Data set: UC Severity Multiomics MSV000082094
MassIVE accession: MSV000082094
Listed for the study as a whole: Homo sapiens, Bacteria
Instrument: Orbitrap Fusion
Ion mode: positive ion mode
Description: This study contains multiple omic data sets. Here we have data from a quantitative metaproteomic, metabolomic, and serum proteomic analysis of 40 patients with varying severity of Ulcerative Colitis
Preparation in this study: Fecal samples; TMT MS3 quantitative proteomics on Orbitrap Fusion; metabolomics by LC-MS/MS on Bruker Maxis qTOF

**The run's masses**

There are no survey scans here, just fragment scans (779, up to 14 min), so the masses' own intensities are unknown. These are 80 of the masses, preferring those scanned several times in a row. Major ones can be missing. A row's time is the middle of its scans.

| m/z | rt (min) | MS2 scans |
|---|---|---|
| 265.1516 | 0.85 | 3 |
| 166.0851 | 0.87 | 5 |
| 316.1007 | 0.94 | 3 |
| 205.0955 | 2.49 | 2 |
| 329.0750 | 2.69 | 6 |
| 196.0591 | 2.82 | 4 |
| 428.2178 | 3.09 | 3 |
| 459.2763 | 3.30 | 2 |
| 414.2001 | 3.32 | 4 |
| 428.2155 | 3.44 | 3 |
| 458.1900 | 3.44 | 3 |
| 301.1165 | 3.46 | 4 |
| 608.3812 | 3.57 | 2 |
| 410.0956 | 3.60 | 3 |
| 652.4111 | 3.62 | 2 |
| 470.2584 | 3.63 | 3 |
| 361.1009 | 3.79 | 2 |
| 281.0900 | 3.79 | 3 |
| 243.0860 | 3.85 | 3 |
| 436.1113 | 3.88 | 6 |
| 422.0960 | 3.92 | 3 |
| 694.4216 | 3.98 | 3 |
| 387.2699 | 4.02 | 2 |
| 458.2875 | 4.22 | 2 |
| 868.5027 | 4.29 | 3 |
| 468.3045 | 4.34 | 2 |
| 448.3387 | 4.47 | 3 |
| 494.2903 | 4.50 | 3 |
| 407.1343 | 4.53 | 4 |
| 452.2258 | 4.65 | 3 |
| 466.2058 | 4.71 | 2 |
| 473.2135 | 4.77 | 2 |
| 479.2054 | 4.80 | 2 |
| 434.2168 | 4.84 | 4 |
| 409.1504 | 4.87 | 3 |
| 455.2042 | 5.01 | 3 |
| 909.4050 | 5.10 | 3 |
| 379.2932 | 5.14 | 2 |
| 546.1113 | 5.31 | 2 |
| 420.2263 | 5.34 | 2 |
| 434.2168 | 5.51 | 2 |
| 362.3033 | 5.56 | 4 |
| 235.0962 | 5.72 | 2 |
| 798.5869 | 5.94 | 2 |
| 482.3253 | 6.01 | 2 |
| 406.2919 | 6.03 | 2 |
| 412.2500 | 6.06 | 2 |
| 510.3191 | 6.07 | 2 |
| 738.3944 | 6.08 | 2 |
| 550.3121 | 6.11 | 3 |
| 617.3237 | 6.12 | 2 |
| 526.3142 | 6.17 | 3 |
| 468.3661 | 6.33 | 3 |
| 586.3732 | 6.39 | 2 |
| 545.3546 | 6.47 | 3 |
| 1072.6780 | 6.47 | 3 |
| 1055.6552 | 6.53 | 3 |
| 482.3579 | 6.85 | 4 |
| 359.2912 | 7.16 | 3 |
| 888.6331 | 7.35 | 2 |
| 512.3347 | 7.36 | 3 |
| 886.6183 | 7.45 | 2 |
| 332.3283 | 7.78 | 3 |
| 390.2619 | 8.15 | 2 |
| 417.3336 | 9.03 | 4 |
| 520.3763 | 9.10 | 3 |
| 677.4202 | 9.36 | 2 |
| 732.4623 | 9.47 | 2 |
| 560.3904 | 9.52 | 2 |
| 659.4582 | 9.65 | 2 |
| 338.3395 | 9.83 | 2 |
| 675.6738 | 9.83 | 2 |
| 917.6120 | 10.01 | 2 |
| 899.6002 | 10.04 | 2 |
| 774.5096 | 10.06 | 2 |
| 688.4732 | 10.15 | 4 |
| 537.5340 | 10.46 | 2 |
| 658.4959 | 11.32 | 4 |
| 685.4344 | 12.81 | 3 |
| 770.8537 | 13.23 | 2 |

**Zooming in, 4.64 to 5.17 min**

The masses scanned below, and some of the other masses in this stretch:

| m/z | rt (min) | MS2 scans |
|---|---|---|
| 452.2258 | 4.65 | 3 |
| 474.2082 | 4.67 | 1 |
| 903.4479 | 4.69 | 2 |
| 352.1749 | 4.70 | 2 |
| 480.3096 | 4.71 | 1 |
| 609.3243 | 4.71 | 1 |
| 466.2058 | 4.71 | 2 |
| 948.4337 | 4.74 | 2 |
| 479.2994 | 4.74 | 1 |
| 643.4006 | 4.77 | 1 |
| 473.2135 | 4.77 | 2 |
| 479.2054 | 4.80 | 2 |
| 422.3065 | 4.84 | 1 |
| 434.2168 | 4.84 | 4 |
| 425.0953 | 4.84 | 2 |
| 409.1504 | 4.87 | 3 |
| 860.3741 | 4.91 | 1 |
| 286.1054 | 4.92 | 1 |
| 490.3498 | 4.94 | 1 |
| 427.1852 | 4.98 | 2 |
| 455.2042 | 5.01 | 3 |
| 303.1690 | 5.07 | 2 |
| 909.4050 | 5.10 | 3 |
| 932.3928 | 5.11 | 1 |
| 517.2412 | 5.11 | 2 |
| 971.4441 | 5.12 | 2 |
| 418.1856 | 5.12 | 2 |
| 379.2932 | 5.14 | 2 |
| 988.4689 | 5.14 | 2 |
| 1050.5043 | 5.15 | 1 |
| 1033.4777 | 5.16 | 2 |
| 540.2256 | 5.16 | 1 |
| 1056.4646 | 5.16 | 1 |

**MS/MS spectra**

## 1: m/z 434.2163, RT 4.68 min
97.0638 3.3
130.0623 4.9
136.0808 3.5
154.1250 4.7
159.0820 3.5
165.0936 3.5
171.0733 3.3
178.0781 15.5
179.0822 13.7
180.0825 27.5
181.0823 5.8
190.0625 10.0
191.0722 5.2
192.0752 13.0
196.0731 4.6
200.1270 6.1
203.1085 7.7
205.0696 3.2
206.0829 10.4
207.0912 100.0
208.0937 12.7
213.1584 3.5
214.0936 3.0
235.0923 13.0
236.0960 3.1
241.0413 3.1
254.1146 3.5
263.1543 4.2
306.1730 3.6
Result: Composition C24H28N5O3+; not identified further. (p = 0.95).
Annotated peaks: 178.0781 = C14H10+•; 190.0625 = C11H10O3+•; 192.0752 = C9H10N3O2+; 200.1270 = C10H18NO3+; 206.0829 = C14H10N2+•; 207.0912 = C14H11N2+; 235.0923 = C11H13N3O3+•; 263.1543 = C18H19N2+

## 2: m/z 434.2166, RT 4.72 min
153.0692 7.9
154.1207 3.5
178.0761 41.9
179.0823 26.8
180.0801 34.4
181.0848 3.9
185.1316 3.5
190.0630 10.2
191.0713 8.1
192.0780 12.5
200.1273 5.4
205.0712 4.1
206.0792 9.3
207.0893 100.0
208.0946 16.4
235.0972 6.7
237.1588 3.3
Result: Composition C24H28N5O3+; not identified further. (p = 0.95).
Annotated peaks: 153.0692 = C12H9+; 178.0761 = C14H10+•; 180.0801 = C13H10N+; 190.0630 = C14H8N+; 192.0780 = C11H12O3+•; 200.1273 = C10H18NO3+; 205.0712 = C9H9N4O2+; 206.0792 = C11H12NO3+; 207.0893 = C14H11N2+; 235.0972 = C14H11N4+

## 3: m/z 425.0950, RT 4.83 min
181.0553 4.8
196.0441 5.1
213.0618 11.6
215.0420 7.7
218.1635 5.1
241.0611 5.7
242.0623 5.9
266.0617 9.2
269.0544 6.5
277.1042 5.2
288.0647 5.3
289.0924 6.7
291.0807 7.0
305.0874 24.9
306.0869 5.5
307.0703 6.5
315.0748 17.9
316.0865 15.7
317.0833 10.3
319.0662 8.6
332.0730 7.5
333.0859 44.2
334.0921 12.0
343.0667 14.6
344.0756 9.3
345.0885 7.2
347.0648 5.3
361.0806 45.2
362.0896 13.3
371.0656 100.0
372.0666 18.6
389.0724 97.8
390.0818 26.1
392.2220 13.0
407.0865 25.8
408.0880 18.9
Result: Ion C21H17N2O8+, likely [M+H]+ of C21H16N2O8; structure open. (p = 0.91).
Annotated peaks: 213.0618 = C9H11NO5+•; 241.0611 = C13H9N2O3+; 269.0544 = C14H9N2O4+; 288.0647 = C18H10NO3+; 307.0703 = C17H11N2O4+; 315.0748 = C19H11N2O3+; 332.0730 = C16H14NO7+ loss of C5H3NO; 333.0859 = C19H13N2O4+ loss of C2H4O4; 343.0667 = C17H13NO7+•; 344.0756 = C17H14NO7+ loss of C4H3NO; 347.0648 = C19H11N2O5+ loss of C2H6O3; 361.0806 = C20H13N2O5+ loss of CH2O2 + H2O; 362.0896 = C20H14N2O5+•; 371.0656 = C21H11N2O5+ loss of 3 H2O; 389.0724 = C21H13N2O6+ loss of 2 H2O; 390.0818 = C21H14N2O6+•; 407.0865 = C21H15N2O7+ loss of H2O

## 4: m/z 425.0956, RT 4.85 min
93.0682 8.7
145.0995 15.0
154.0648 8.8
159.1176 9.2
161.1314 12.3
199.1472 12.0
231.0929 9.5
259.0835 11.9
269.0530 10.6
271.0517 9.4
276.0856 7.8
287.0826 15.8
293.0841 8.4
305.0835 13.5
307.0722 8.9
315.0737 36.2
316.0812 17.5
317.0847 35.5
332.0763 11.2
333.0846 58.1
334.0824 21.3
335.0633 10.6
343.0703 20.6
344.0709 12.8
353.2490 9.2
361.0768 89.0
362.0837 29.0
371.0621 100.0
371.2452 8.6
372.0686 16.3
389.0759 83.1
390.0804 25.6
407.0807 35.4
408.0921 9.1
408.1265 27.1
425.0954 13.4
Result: Ion C21H17N2O8+, likely [M+H]+ of C21H16N2O8; structure open. (p = 0.87).
Annotated peaks: 154.0648 = C11H8N+; 269.0530 = C14H9N2O4+; 307.0722 = C17H11N2O4+; 315.0737 = C19H11N2O3+; 316.0812 = C16H14NO6+; 332.0763 = C16H14NO7+ loss of C5H3NO; 333.0846 = C19H13N2O4+ loss of C2H4O4; 334.0824 = C20H14O5+•; 335.0633 = C18H11N2O5+ loss of C3H6O3; 343.0703 = C20H11N2O4+; 361.0768 = C17H15NO8+•; 372.0686 = C18H14NO8+ loss of C3H3N; 389.0759 = C21H13N2O6+ loss of 2 H2O; 425.0954 = C21H17N2O8+ (precursor)

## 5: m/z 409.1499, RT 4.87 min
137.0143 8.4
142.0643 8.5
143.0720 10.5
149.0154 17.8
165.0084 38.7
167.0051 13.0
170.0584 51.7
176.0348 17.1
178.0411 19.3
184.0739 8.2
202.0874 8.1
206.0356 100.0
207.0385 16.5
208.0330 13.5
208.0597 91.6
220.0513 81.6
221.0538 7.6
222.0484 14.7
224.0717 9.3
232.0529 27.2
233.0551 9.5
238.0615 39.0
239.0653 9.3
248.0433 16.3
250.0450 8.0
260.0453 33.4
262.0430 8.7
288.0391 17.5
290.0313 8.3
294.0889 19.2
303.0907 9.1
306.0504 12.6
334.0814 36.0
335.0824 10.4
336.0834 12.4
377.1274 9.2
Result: [M+H]+ of C20H25ClN2O5: amlodipine, CCOC(=O)C1=C(COCCN)NC(C)=C(C(=O)OC)C1c1ccccc1Cl. (p = 0.96).
Ranked candidates for C20H25ClN2O5 [M+H]+: amlodipine, CCOC(=O)C1=C(COCCN)NC(C)=C(C(=O)OC)C1c1ccccc1Cl, p=96%; other, p=4%
Annotated peaks: 137.0143 = C8H6Cl+; 142.0643 = C10H8N+; 143.0720 = C10H9N+•; 149.0154 = C9H6Cl+; 165.0084 = C9H6ClO+; 170.0584 = C11H8NO+; 178.0411 = C10H9ClN+; 206.0356 = C11H9ClNO+; 208.0597 = C10H10NO4+; 220.0513 = C12H11ClNO+; 232.0529 = C13H11ClNO+; 238.0615 = C12H13ClNO2+; 250.0450 = C9H13ClNO5+; 260.0453 = C14H11ClNO2+; 294.0889 = C15H17ClNO3+; 306.0504 = C15H13ClNO4+; 334.0814 = C17H17ClNO4+ from *C1=C(C(=O)OCC)C(c2ccccc2Cl)C(C(=O)OC)=C(C)N1; 336.0834 = C16H17ClN2O4+•; 377.1274 = C19H22ClN2O4+ loss of CH4O

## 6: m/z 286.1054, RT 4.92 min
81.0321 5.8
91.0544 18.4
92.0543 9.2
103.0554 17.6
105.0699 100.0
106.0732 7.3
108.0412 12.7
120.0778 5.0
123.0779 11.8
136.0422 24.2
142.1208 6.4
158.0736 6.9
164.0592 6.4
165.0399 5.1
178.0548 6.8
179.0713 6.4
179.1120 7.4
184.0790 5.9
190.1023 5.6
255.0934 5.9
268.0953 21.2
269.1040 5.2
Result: Ion C16H16NO4+, likely [M+H]+ of C16H15NO4; structure open. (p = 0.96).
Annotated peaks: 81.0321 = C5H5O+; 91.0544 = C7H7+; 105.0699 = C8H9+; 268.0953 = C16H14NO3+ loss of H2O

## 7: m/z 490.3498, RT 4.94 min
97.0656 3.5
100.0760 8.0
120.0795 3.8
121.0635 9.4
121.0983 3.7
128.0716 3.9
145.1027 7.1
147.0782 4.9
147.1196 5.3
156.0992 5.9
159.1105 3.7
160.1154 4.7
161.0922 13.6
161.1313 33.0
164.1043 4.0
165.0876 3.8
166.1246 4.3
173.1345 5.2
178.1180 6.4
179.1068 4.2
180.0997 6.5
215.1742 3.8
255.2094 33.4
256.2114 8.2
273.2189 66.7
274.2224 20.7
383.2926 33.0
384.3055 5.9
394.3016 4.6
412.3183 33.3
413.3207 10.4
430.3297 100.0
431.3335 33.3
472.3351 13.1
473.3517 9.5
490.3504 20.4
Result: Ion C29H48NO5+, likely [M+H]+ of C29H47NO5; structure open. (p = 0.93). Likely class: Steroids and steroid derivatives.
Ranked candidates for C29H47NO5 [M+H]+: CC(=O)OC1CC(CO)CNC12OC1CC3C4CCC5CC(O)CCC5(C)C4CCC3(C)C1C2C (in silico), p=15%; CC(=O)OC1CCC2(C)C(CCC3C2CCC2(C)C3CC3OC4(NCC(CO)CC4O)C(C)C32)C1 (in silico), p=3%; other, p=82%
Annotated peaks: 100.0760 = C5H10NO+; 121.0635 = C8H9O+; 161.1313 = C12H17+; 179.1068 = C11H15O2+; 180.0997 = C10H14NO2+; 255.2094 = C19H27+; 273.2189 = C19H29O+; 383.2926 = C26H39O2+; 412.3183 = C27H42NO2+ loss of C2H6O3; 430.3297 = C27H44NO3+ loss of C2H4O2; 490.3504 = C29H48NO5+ (precursor)

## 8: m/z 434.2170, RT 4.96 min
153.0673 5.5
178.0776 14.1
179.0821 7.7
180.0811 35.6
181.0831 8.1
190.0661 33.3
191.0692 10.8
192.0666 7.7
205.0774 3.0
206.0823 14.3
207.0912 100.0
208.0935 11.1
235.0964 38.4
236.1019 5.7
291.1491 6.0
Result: Composition C24H28N5O3+; not identified further. (p = 0.95).
Annotated peaks: 178.0776 = C14H10+•; 180.0811 = C13H10N+; 206.0823 = C14H10N2+•; 207.0912 = C14H11N2+; 235.0964 = C14H11N4+; 291.1491 = C19H19N2O+

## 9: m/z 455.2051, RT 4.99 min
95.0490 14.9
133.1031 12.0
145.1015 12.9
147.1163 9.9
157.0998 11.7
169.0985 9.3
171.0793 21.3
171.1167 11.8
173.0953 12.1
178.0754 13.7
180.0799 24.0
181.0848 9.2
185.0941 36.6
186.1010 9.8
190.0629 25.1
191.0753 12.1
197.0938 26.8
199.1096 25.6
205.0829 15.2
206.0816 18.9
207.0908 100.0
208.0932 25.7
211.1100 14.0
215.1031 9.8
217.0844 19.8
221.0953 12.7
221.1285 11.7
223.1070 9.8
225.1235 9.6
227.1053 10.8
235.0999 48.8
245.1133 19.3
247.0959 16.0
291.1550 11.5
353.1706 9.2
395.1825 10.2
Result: Composition C26H31O7+; not identified further. A better scan would help confirm this.

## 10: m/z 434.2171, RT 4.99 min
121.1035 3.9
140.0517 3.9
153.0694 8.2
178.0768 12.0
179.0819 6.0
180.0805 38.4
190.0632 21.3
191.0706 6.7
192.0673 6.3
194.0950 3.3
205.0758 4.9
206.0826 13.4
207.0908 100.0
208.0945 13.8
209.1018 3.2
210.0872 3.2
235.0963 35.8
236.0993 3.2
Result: Composition C24H28N5O3+; not identified further. (p = 0.95).
Annotated peaks: 153.0694 = C12H9+; 178.0768 = C14H10+•; 179.0819 = C9H11N2O2+; 180.0805 = C13H10N+; 190.0632 = C14H8N+; 191.0706 = C11H11O3+; 205.0758 = C14H9N2+; 206.0826 = C14H10N2+•; 207.0908 = C14H11N2+; 235.0963 = C14H11N4+

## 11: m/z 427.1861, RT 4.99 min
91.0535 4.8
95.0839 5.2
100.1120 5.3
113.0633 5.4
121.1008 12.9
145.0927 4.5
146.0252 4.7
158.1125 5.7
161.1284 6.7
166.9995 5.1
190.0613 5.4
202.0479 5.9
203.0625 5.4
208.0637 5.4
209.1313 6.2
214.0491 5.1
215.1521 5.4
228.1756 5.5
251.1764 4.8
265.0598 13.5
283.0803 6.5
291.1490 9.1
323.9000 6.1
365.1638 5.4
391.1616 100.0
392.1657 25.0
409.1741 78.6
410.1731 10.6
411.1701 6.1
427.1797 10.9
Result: Ion C23H27N2O6+, likely [M+H]+ of C23H26N2O6; structure open. (p = 0.89).
Annotated peaks: 91.0535 = C7H7+; 95.0839 = C7H11+; 100.1120 = C6H14N+; 121.1008 = C9H13+; 161.1284 = C7H17N2O2+; 202.0479 = C11H8NO3+; 209.1313 = C16H17+; 214.0491 = C12H8NO3+; 215.1521 = C14H19N2+; 251.1764 = C19H23+; 265.0598 = C15H9N2O3+; 291.1490 = C19H19N2O+; 391.1616 = C23H23N2O4+ loss of 2 H2O; 409.1741 = C23H25N2O5+ loss of H2O; 427.1797 = C23H27N2O6+ (precursor)

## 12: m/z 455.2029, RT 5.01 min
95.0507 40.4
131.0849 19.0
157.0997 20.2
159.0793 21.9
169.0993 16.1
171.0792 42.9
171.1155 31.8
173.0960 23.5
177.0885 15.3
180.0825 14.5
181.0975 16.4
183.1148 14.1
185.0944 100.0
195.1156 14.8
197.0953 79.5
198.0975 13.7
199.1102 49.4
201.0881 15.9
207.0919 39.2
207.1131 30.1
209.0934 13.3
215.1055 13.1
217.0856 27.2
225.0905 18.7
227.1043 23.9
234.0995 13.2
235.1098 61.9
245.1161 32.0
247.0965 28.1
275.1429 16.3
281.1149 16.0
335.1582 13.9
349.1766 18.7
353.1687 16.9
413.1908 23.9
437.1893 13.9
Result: Composition C26H31O7+; not identified further. (p = 0.98).
Annotated peaks: 131.0849 = C10H11+; 157.0997 = C12H13+; 159.0793 = C11H11O+; 169.0993 = C13H13+; 171.0792 = C12H11O+; 171.1155 = C13H15+; 173.0960 = C12H13O+; 183.1148 = C14H15+; 185.0944 = C13H13O+; 195.1156 = C15H15+; 197.0953 = C14H13O+; 199.1102 = C14H15O+; 215.1055 = C14H15O2+; 217.0856 = C13H13O3+; 225.0905 = C15H13O2+; 227.1043 = C15H15O2+; 235.1098 = C17H15O+; 245.1161 = C15H17O3+; 247.0965 = C14H15O4+; 275.1429 = C20H19O+; 281.1149 = C18H17O3+; 349.1766 = C23H25O3+; 413.1908 = C24H29O6+ loss of C2H2O

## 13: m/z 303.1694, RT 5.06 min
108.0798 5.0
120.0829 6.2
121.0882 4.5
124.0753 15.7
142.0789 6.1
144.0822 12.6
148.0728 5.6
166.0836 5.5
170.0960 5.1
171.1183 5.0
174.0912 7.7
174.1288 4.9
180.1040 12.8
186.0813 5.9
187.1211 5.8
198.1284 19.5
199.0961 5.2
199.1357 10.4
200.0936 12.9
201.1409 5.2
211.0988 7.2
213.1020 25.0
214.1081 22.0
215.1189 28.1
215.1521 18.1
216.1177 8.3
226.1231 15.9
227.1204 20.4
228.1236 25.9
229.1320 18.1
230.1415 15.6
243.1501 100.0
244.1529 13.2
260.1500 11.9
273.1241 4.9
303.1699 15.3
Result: Composition C17H23N2O3+; not identified further.

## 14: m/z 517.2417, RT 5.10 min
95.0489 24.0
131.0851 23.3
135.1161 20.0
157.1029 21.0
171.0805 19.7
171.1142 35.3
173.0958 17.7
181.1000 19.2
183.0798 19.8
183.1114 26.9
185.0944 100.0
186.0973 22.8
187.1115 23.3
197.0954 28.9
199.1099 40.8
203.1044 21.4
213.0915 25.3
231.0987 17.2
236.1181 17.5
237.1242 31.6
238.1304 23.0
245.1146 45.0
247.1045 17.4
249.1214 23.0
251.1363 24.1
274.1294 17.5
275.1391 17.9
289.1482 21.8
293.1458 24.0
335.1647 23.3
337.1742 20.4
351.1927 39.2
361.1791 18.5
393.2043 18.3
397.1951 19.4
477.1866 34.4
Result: Tentative composition C28H37O9+. (p = 0.54).
Ranked candidates for C28H36O9 [M+H]+: CC(=O)OC1CC(O)C23COC(O)C1(C)C2CC(O)C1(C)C3C(=O)CC2(C)C(c3ccoc3)CC3OC321, p=39%; other, p=61%
Annotated peaks: 95.0489 = C6H7O+; 131.0851 = C10H11+; 135.1161 = C10H15+; 171.0805 = C12H11O+; 173.0958 = C12H13O+; 181.1000 = C14H13+; 183.0798 = C13H11O+; 185.0944 = C13H13O+; 187.1115 = C13H15O+; 197.0954 = C14H13O+; 199.1099 = C14H15O+; 203.1044 = C13H15O2+; 213.0915 = C14H13O2+; 231.0987 = C14H15O3+; 236.1181 = C17H16O+•; 245.1146 = C15H17O3+; 335.1647 = C22H23O3+; 351.1927 = C23H27O3+; 393.2043 = C25H29O4+

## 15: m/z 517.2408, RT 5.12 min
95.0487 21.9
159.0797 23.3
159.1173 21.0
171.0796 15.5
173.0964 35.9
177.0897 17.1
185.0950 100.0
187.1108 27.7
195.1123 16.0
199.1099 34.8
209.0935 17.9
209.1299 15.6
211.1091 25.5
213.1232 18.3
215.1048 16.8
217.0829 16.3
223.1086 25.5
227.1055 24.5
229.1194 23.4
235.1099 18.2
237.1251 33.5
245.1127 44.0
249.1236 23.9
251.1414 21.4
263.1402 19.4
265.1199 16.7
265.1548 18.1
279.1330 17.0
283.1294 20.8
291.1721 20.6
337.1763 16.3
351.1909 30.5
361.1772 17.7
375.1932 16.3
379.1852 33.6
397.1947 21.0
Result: Ion C28H37O9+, likely [M+H]+ of C28H36O9; structure open. (p = 0.93).
Annotated peaks: 95.0487 = C6H7O+; 159.0797 = C11H11O+; 159.1173 = C12H15+; 171.0796 = C12H11O+; 173.0964 = C12H13O+; 177.0897 = C11H13O2+; 185.0950 = C13H13O+; 187.1108 = C13H15O+; 199.1099 = C14H15O+; 215.1048 = C14H15O2+; 227.1055 = C15H15O2+; 235.1099 = C17H15O+; 237.1251 = C17H17O+; 251.1414 = C18H19O+; 263.1402 = C19H19O+; 265.1199 = C18H17O2+; 283.1294 = C18H19O3+; 291.1721 = C21H23O+; 337.1763 = C22H25O3+; 375.1932 = C25H27O3+

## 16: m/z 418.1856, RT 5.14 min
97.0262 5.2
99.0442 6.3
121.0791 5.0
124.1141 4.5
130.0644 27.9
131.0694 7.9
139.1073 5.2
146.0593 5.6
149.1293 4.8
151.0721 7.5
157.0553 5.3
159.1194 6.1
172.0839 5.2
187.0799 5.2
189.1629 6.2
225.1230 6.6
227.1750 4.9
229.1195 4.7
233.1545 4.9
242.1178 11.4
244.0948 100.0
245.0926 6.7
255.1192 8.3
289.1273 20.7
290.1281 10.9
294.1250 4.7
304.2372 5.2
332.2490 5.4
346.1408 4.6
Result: Small ions: 130.0644 C9H8N+, 99.0442 C5H7O2+. Commonly read as 130.0644 (indole methylene), though other structures fit. No confident formula. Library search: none.

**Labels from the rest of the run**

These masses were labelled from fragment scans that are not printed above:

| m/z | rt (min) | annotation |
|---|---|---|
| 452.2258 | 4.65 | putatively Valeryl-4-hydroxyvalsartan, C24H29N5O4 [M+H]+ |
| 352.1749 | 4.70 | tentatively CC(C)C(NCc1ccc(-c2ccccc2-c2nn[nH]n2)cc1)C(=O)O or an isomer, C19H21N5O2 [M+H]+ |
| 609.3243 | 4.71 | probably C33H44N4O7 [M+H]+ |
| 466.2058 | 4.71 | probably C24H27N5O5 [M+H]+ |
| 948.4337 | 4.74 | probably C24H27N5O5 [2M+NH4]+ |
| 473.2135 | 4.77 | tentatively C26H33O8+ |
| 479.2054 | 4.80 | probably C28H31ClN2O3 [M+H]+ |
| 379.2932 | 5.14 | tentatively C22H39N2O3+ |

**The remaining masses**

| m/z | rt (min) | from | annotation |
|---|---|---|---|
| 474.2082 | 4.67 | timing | probably [M+Na]+ of the molecule that gives 452.2258 (putatively Valeryl-4-hydroxyvalsartan) |
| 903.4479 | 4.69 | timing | probably [2M+H]+ of the molecule that gives 452.2258 (putatively Valeryl-4-hydroxyvalsartan) |
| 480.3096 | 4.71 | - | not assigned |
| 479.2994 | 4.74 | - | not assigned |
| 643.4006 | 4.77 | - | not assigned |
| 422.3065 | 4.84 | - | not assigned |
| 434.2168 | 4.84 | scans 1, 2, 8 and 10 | C24H28N5O3+ |
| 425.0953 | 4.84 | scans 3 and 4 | probably C21H16N2O8 [M+H]+ |
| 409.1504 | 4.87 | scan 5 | amlodipine, C20H25ClN2O5 [M+H]+ |
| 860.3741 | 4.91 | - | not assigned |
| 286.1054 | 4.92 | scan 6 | probably C16H15NO4 [M+H]+ |
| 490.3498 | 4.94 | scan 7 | probably C29H47NO5 [M+H]+ |
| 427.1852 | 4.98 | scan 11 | probably C23H26N2O6 [M+H]+ |
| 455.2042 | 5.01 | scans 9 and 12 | probably C26H31O7+ |
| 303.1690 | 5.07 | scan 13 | probably C17H23N2O3+ |
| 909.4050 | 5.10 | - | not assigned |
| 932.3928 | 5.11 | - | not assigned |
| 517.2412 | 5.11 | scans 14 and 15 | probably C28H36O9 [M+H]+ |
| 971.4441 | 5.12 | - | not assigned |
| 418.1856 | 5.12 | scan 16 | not assigned |
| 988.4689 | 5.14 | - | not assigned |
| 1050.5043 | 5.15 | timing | probably [2M+NH4]+ of the molecule that gives 517.2412 (C28H36O9) |
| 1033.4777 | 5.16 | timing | probably [2M+H]+ of the molecule that gives 517.2412 (C28H36O9) |
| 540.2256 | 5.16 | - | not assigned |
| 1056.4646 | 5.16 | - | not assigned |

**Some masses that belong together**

- At 4.65 min, 3 masses probably come from one molecule, putatively Valeryl-4-hydroxyvalsartan (C24H29N5O4): 452.2258 [M+H]+, 474.2082 [M+Na]+ and 903.4479 [2M+H]+.
- At 5.11 min, 3 masses probably come from one molecule, C28H36O9: 517.2412 [M+H]+, 1033.4777 [2M+H]+ and 1050.5043 [2M+NH4]+.